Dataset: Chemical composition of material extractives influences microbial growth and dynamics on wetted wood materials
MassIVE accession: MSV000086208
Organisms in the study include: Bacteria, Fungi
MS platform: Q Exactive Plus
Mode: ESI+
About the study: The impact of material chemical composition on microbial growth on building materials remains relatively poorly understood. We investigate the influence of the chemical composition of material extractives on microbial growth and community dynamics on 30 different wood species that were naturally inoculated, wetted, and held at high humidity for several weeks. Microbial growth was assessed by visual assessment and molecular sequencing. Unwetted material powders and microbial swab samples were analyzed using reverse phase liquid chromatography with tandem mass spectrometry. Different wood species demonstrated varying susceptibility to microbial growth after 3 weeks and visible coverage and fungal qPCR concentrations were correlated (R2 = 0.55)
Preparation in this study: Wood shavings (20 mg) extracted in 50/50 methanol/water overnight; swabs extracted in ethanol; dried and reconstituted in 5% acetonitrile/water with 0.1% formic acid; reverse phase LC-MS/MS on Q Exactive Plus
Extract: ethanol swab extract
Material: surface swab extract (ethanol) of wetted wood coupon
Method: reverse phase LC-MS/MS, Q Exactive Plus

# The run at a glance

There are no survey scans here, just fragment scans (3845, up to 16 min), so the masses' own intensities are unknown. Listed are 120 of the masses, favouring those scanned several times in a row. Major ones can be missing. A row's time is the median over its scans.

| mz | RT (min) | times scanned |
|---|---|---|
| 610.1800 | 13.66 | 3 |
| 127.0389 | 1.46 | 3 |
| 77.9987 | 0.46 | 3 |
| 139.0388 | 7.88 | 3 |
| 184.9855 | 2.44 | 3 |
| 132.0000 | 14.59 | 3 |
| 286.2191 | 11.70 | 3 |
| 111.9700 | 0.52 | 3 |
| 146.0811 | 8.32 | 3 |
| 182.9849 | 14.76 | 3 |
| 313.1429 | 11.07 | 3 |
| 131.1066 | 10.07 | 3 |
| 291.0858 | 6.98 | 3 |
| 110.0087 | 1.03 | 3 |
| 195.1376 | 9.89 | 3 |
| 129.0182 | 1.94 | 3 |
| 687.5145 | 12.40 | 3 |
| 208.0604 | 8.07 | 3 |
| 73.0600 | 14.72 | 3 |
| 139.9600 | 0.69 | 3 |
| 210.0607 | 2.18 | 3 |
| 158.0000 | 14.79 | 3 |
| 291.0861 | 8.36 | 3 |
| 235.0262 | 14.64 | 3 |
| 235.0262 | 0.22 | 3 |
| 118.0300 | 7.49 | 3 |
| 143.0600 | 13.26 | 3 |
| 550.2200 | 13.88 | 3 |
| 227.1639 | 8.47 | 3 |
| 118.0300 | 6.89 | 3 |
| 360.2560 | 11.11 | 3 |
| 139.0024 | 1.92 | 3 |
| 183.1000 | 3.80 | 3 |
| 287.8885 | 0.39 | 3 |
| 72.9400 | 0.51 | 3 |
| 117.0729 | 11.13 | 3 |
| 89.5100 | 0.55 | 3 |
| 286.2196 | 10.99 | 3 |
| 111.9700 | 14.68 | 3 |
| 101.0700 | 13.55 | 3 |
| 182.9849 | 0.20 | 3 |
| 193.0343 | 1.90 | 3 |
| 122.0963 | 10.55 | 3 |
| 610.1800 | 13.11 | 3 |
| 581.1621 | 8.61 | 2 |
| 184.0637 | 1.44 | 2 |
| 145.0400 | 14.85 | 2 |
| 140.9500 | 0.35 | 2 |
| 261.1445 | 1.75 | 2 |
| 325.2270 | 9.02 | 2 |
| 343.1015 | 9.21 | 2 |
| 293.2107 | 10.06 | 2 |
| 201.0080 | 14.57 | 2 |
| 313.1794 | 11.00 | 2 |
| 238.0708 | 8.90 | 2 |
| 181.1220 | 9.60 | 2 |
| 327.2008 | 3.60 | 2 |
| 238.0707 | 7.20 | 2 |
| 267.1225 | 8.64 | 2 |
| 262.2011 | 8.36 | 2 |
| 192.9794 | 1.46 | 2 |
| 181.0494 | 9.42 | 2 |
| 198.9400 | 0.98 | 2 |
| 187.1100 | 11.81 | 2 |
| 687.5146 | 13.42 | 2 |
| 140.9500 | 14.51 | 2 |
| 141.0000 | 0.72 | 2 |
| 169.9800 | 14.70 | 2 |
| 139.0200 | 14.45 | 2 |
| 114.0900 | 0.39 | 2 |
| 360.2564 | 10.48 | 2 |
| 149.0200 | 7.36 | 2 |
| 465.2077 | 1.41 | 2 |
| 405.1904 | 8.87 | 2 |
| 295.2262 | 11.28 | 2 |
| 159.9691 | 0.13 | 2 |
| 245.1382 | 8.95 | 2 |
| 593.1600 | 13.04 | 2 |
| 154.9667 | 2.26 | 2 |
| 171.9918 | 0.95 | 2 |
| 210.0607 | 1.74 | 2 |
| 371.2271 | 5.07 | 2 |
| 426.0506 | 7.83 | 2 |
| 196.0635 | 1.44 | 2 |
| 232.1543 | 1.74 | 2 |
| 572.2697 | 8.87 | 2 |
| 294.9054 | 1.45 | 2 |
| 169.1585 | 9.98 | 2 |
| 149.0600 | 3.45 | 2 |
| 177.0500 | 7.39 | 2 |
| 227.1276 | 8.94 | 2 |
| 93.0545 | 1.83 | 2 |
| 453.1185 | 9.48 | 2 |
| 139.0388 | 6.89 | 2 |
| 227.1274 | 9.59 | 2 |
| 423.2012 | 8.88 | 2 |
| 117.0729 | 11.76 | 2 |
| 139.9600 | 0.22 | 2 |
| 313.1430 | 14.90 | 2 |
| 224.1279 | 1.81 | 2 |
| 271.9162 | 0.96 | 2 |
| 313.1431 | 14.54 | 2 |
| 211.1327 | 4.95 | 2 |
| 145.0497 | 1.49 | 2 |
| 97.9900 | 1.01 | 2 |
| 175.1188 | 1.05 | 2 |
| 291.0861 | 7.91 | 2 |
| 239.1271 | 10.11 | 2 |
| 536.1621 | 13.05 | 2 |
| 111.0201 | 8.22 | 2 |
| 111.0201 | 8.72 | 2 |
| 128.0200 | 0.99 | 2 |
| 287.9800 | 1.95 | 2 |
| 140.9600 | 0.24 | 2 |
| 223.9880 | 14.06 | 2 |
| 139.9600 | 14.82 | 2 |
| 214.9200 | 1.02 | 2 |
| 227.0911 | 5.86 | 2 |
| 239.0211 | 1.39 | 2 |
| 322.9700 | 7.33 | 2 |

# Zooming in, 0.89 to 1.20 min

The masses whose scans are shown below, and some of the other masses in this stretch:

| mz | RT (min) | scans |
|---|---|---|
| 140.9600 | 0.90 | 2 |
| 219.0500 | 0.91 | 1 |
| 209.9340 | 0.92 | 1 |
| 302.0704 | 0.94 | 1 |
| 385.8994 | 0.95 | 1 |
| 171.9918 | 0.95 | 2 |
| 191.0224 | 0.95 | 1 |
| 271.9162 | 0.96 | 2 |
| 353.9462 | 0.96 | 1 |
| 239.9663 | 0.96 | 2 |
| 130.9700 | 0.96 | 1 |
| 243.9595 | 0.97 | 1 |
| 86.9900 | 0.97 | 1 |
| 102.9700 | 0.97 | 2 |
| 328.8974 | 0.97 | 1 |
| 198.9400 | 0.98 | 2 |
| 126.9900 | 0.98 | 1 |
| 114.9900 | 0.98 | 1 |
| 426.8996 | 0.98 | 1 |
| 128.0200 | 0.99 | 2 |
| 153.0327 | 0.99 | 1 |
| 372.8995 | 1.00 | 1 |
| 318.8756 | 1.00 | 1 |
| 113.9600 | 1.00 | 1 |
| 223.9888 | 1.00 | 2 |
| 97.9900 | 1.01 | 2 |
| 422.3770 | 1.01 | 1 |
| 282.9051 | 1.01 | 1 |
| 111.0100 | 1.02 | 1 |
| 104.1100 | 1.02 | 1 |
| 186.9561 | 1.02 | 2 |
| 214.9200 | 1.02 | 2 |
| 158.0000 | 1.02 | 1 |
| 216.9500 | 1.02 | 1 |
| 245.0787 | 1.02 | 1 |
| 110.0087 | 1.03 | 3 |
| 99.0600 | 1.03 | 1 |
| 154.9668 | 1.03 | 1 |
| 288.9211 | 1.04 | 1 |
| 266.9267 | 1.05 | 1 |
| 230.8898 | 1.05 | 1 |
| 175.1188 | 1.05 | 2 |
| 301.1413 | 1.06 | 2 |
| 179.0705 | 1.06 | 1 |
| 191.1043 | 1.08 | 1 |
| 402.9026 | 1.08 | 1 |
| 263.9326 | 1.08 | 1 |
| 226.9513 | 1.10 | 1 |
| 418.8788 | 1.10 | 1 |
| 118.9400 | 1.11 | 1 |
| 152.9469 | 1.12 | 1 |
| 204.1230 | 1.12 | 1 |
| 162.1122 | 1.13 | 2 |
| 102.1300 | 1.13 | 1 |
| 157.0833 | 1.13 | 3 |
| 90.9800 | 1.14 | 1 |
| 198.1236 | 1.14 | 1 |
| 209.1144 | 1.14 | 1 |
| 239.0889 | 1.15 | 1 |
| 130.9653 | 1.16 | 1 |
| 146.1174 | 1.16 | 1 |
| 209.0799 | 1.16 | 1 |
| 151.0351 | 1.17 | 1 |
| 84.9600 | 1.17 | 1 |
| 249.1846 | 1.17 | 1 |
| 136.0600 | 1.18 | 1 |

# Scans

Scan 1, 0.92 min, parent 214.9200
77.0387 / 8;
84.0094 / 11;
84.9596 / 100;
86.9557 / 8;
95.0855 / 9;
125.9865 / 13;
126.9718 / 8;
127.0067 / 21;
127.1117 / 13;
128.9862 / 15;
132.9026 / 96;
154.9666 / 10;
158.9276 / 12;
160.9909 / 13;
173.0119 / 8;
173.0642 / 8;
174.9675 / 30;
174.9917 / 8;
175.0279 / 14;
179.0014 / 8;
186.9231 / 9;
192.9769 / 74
Reads as inorganic or metal-containing ion. A better scan would help confirm this. Confidence 0.58.

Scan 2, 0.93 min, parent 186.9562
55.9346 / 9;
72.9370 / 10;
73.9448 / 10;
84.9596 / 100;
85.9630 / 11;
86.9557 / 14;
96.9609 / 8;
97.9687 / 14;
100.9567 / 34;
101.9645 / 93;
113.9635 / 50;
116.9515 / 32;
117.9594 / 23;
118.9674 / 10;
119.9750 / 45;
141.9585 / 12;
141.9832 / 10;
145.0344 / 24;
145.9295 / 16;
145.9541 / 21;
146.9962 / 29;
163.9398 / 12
Reads as inorganic or metal-containing ion. Confidence 0.80.

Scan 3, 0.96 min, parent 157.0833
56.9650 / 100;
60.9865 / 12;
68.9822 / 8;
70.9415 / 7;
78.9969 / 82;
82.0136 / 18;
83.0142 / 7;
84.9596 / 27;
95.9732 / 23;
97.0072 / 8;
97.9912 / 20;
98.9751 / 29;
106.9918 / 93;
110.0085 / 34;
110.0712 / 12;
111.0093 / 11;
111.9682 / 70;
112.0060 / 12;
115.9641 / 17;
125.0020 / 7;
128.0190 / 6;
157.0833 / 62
Ion formula probably C6H14NaO3+. The call may need more than this one scan. Much of the strong signal is not assigned to this ion.

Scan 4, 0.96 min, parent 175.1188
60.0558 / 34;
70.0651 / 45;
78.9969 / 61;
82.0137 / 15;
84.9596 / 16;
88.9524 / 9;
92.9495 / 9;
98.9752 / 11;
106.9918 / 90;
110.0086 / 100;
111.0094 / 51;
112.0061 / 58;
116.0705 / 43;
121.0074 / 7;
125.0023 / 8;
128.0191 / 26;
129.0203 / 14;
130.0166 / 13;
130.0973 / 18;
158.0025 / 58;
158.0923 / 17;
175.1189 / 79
Ion formula C6H15N4O2+; adduct and structure open. Much of the strong signal is not assigned to this ion.

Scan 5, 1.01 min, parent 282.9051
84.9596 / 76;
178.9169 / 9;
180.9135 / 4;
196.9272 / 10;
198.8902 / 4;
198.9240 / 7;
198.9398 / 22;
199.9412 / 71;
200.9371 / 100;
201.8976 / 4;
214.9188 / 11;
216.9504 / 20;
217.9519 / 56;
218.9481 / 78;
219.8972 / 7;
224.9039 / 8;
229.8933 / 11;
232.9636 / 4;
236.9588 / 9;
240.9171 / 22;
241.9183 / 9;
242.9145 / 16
Reads as inorganic or metal-containing ion. Confidence 0.80.

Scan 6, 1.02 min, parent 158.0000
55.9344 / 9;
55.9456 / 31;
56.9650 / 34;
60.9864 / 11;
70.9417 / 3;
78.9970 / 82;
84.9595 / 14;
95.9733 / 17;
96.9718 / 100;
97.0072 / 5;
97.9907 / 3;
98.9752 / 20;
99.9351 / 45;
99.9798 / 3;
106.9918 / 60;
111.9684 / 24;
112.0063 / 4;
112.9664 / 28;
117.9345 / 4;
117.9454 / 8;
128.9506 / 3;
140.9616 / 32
Reads as inorganic or metal-containing ion. Confidence 0.80.

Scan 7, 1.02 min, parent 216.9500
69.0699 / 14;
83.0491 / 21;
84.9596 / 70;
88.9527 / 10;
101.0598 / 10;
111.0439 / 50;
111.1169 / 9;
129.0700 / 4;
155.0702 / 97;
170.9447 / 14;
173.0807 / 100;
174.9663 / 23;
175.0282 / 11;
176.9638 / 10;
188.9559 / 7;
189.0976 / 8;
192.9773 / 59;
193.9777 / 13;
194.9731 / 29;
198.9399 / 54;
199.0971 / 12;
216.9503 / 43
Neutral losses: H2O to 198.9399, CH2O2 to 170.9447.

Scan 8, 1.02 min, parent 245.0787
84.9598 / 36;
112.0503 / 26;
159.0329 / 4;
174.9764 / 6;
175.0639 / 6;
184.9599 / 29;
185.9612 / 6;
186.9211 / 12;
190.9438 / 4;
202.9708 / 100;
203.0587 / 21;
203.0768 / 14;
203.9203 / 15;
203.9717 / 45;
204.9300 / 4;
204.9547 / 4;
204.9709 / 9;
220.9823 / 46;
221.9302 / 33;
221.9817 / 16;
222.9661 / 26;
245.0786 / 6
Ion formula C12H14NaO4+; adduct and structure open. Another ion of the same compound would help confirm this. Much of the strong signal is not assigned to this ion.

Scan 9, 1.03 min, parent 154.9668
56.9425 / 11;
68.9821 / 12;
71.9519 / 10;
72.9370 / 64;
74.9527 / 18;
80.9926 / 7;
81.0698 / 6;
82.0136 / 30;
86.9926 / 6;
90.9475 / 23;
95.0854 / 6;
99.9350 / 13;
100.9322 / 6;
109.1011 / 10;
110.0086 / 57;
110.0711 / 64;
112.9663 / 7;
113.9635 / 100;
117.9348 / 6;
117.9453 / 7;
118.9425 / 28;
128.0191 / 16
Reads as inorganic or metal-containing ion. Confidence 0.80.

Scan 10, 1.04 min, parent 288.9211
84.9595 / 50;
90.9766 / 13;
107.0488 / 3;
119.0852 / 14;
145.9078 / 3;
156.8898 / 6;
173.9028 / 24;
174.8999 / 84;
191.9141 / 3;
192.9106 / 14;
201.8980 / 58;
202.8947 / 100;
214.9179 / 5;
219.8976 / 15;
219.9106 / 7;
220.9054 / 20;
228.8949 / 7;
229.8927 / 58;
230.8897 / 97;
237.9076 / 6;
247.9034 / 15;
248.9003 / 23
Reads as inorganic or metal-containing ion. Confidence 0.80.

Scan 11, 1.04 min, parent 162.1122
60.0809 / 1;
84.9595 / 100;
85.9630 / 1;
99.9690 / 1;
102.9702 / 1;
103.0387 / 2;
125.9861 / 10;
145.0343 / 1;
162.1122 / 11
Ion formula C7H16NO3+; adduct and structure open. Much of the strong signal is not assigned to this ion.

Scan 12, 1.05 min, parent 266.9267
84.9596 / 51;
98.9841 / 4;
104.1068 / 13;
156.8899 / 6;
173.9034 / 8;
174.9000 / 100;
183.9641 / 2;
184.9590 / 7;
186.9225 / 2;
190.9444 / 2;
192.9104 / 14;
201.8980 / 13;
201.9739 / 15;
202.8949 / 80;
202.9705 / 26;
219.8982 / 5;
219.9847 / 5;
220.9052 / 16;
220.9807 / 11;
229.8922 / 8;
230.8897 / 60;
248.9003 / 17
Reads as inorganic or metal-containing ion. Confidence 0.80.

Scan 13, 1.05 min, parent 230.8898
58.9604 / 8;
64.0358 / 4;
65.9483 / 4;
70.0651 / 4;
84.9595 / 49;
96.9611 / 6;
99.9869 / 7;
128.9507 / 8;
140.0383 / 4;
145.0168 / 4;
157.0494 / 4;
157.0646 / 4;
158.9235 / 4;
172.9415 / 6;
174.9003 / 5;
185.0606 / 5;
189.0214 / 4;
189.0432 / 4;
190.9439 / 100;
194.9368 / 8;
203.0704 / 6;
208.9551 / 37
Reads as inorganic or metal-containing ion. Confidence 0.80.

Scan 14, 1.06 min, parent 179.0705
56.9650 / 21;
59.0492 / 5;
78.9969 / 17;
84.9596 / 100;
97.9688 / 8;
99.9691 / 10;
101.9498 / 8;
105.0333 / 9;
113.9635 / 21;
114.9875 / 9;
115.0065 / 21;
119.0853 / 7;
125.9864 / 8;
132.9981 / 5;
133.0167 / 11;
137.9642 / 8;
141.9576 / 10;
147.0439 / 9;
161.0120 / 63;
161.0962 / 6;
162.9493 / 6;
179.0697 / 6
Ion formula probably C10H11O3+. Much of the strong signal is not assigned to this ion.

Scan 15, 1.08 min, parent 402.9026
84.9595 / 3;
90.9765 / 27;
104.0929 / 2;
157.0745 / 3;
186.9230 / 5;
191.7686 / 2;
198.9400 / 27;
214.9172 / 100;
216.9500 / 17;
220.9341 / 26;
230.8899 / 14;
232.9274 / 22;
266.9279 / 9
Reads as inorganic or metal-containing ion. Confidence 0.80.

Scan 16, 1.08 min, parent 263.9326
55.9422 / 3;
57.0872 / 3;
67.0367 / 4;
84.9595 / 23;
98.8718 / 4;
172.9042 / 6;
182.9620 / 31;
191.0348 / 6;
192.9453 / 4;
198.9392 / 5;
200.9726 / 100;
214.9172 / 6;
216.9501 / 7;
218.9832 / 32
Reads as inorganic or metal-containing ion. Confidence 0.80.

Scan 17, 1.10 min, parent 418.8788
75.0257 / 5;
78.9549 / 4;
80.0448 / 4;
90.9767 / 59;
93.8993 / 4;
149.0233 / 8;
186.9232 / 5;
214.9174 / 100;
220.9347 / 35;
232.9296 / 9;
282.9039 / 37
Reads as inorganic or metal-containing ion. Confidence 0.80.

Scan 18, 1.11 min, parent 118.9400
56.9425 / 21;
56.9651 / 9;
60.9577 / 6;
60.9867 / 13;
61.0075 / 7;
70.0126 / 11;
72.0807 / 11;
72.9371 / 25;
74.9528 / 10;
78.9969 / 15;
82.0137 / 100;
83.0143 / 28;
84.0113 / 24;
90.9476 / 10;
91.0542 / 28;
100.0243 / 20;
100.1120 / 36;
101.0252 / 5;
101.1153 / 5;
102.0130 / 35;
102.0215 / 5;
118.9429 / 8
Unknown.

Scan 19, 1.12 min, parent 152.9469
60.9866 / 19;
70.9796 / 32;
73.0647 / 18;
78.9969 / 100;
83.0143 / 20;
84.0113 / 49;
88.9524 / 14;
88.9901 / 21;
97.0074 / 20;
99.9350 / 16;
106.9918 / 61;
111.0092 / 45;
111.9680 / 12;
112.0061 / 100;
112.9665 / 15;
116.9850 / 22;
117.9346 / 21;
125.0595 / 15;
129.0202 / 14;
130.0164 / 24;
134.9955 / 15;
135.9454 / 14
No confident match or formula.

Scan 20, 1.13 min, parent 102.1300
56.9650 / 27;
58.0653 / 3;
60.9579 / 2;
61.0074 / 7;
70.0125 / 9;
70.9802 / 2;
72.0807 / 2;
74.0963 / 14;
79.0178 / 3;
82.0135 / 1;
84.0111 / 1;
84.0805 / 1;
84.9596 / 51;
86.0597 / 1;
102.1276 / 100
C6H16N+; most likely C6H15N as [M+H]+. No structure assigned.

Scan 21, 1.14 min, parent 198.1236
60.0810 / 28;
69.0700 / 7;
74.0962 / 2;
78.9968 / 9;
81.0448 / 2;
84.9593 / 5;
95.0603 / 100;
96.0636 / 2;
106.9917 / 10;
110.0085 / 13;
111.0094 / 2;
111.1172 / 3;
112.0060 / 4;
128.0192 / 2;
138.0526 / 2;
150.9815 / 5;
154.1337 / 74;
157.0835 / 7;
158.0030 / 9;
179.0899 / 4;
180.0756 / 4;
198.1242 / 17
Likely Hercynine, C[N+](C)(C)C(Cc1cnc[nH]1)C(=O)[O-] (C9H15N3O2, [M+H]+). Confidence 0.73.
Chance of each structure for C9H15N3O2 [M+H]+: Hercynine, C[N+](C)(C)C(Cc1cnc[nH]1)C(=O)[O-] (0.73); not listed (0.27)
Assigned peaks: 198.1242: C9H16N3O2+ (precursor); 154.1337: C8H16N3+ (loss of CO2); 95.0603: C5H7N2+; 69.0700: C5H9+; 60.0810: C3H10N+ protonated trimethylamine

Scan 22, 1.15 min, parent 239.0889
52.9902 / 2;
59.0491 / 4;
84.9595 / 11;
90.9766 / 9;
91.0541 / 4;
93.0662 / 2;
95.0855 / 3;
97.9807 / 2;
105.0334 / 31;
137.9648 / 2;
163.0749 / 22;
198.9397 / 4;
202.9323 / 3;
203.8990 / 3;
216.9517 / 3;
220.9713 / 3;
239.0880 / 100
[M+Na]+ of C10H16O5; best candidate, uncertain: Lactone G (AA-DEG), O=C1CCCCC(=O)OCCOCCO1. Another ion of the same compound would help confirm this. Confidence 0.58.
Assigned peaks: 239.0880: C10H16NaO5+ (precursor); 163.0749: C10H11O2+; 105.0334: C7H5O+; 95.0855: C7H11+; 91.0541: C7H7+; 59.0491: C3H7O+

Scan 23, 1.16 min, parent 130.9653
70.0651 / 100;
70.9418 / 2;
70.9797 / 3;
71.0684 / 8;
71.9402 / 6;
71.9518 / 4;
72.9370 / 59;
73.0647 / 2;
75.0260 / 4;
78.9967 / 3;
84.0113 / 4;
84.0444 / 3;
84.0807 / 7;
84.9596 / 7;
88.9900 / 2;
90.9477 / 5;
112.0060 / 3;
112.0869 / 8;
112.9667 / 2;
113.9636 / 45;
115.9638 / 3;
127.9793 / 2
Likely iron adduct ion: FeC2H5NO2+. A better scan would help confirm this. Confidence 0.88.

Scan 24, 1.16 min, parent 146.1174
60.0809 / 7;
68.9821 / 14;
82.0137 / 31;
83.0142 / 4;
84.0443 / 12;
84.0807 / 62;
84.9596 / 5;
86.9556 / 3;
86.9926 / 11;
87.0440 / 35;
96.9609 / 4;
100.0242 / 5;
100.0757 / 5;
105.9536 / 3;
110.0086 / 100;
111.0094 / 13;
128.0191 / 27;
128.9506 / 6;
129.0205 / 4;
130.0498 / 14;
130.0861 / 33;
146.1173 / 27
Ion formula probably C7H16NO2+. Much of the strong signal is not assigned to this ion.

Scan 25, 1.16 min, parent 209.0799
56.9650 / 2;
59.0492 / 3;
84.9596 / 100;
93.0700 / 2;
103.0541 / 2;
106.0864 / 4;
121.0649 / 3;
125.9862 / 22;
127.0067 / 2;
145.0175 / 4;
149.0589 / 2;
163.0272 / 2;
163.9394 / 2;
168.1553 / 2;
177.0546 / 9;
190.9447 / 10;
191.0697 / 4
Ion formula probably C11H13O4+. Much of the strong signal is not assigned to this ion.

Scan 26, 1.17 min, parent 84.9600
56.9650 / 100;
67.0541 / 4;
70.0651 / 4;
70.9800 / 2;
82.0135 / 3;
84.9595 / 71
Reads as inorganic or metal-containing ion. Confidence 0.80.

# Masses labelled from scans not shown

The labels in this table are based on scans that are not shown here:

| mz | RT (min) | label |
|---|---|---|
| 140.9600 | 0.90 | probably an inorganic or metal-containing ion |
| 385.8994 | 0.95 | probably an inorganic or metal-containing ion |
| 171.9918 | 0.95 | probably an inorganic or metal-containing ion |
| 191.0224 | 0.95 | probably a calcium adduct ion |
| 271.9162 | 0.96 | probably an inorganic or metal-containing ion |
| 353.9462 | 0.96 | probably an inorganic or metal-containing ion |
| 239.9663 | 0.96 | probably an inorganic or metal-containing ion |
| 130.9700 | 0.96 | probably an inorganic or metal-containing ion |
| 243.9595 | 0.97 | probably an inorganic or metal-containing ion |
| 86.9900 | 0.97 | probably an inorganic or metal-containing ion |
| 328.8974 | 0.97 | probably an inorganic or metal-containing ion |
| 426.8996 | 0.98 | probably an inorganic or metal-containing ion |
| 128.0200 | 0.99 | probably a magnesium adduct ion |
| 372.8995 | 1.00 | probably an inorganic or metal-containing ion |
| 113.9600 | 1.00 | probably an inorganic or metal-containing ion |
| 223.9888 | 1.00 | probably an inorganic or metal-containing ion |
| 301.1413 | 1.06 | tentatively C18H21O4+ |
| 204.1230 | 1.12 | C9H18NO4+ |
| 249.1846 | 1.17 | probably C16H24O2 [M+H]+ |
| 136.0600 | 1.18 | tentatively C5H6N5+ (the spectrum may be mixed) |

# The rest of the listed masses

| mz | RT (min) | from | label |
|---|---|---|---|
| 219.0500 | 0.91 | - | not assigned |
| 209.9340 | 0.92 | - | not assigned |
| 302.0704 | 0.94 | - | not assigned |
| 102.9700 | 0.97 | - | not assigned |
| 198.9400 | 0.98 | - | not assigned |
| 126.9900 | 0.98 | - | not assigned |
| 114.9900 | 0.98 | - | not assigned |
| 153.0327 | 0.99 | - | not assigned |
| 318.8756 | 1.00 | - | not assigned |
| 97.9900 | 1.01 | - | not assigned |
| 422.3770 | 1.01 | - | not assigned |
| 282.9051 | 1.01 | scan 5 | probably an inorganic or metal-containing ion |
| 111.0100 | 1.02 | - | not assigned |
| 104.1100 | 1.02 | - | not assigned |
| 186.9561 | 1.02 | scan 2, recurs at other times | probably an inorganic or metal-containing ion (perhaps background, or a peak's tail) |
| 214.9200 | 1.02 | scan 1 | probably an inorganic or metal-containing ion |
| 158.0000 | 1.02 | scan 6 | probably an inorganic or metal-containing ion |
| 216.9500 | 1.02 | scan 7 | not assigned |
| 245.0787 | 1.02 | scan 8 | probably C12H14NaO4+ (the spectrum may be mixed) |
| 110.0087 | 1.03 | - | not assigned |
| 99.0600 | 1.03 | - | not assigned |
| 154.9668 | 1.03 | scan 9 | probably an inorganic or metal-containing ion |
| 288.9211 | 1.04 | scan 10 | probably an inorganic or metal-containing ion |
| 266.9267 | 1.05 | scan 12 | probably an inorganic or metal-containing ion |
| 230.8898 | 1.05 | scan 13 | probably an inorganic or metal-containing ion |
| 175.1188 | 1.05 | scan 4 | probably C6H15N4O2+ (the spectrum may be mixed) |
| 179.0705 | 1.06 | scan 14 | tentatively C10H11O3+ (the spectrum may be mixed) |
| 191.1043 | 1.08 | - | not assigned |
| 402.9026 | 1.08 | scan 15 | probably an inorganic or metal-containing ion |
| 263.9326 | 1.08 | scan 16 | probably an inorganic or metal-containing ion |
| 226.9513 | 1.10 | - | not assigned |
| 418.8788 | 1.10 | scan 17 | probably an inorganic or metal-containing ion |
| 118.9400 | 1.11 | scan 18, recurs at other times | not assigned (perhaps background, or a peak's tail) |
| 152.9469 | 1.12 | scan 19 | not assigned |
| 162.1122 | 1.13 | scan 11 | probably C7H16NO3+ (the spectrum may be mixed) |
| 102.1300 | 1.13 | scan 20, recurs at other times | probably C6H15N [M+H]+ (perhaps background, or a peak's tail) |
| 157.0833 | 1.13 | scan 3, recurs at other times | tentatively C6H14NaO3+ (the spectrum may be mixed) (perhaps background, or a peak's tail) |
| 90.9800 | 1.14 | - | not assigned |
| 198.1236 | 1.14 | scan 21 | likely Hercynine, C9H15N3O2 [M+H]+ |
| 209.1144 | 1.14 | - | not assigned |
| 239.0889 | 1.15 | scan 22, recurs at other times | tentatively Lactone G (AA-DEG), C10H16O5 [M+Na]+, usually a lab contaminant (perhaps background, or a peak's tail) |
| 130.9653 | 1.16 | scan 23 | probably an iron adduct ion |
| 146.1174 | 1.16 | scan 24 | tentatively C7H16NO2+ (the spectrum may be mixed) |
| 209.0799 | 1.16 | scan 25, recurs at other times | tentatively C11H13O4+ (the spectrum may be mixed) (perhaps background, or a peak's tail) |
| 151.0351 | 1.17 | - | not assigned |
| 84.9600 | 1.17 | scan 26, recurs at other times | probably an inorganic or metal-containing ion (perhaps background, or a peak's tail) |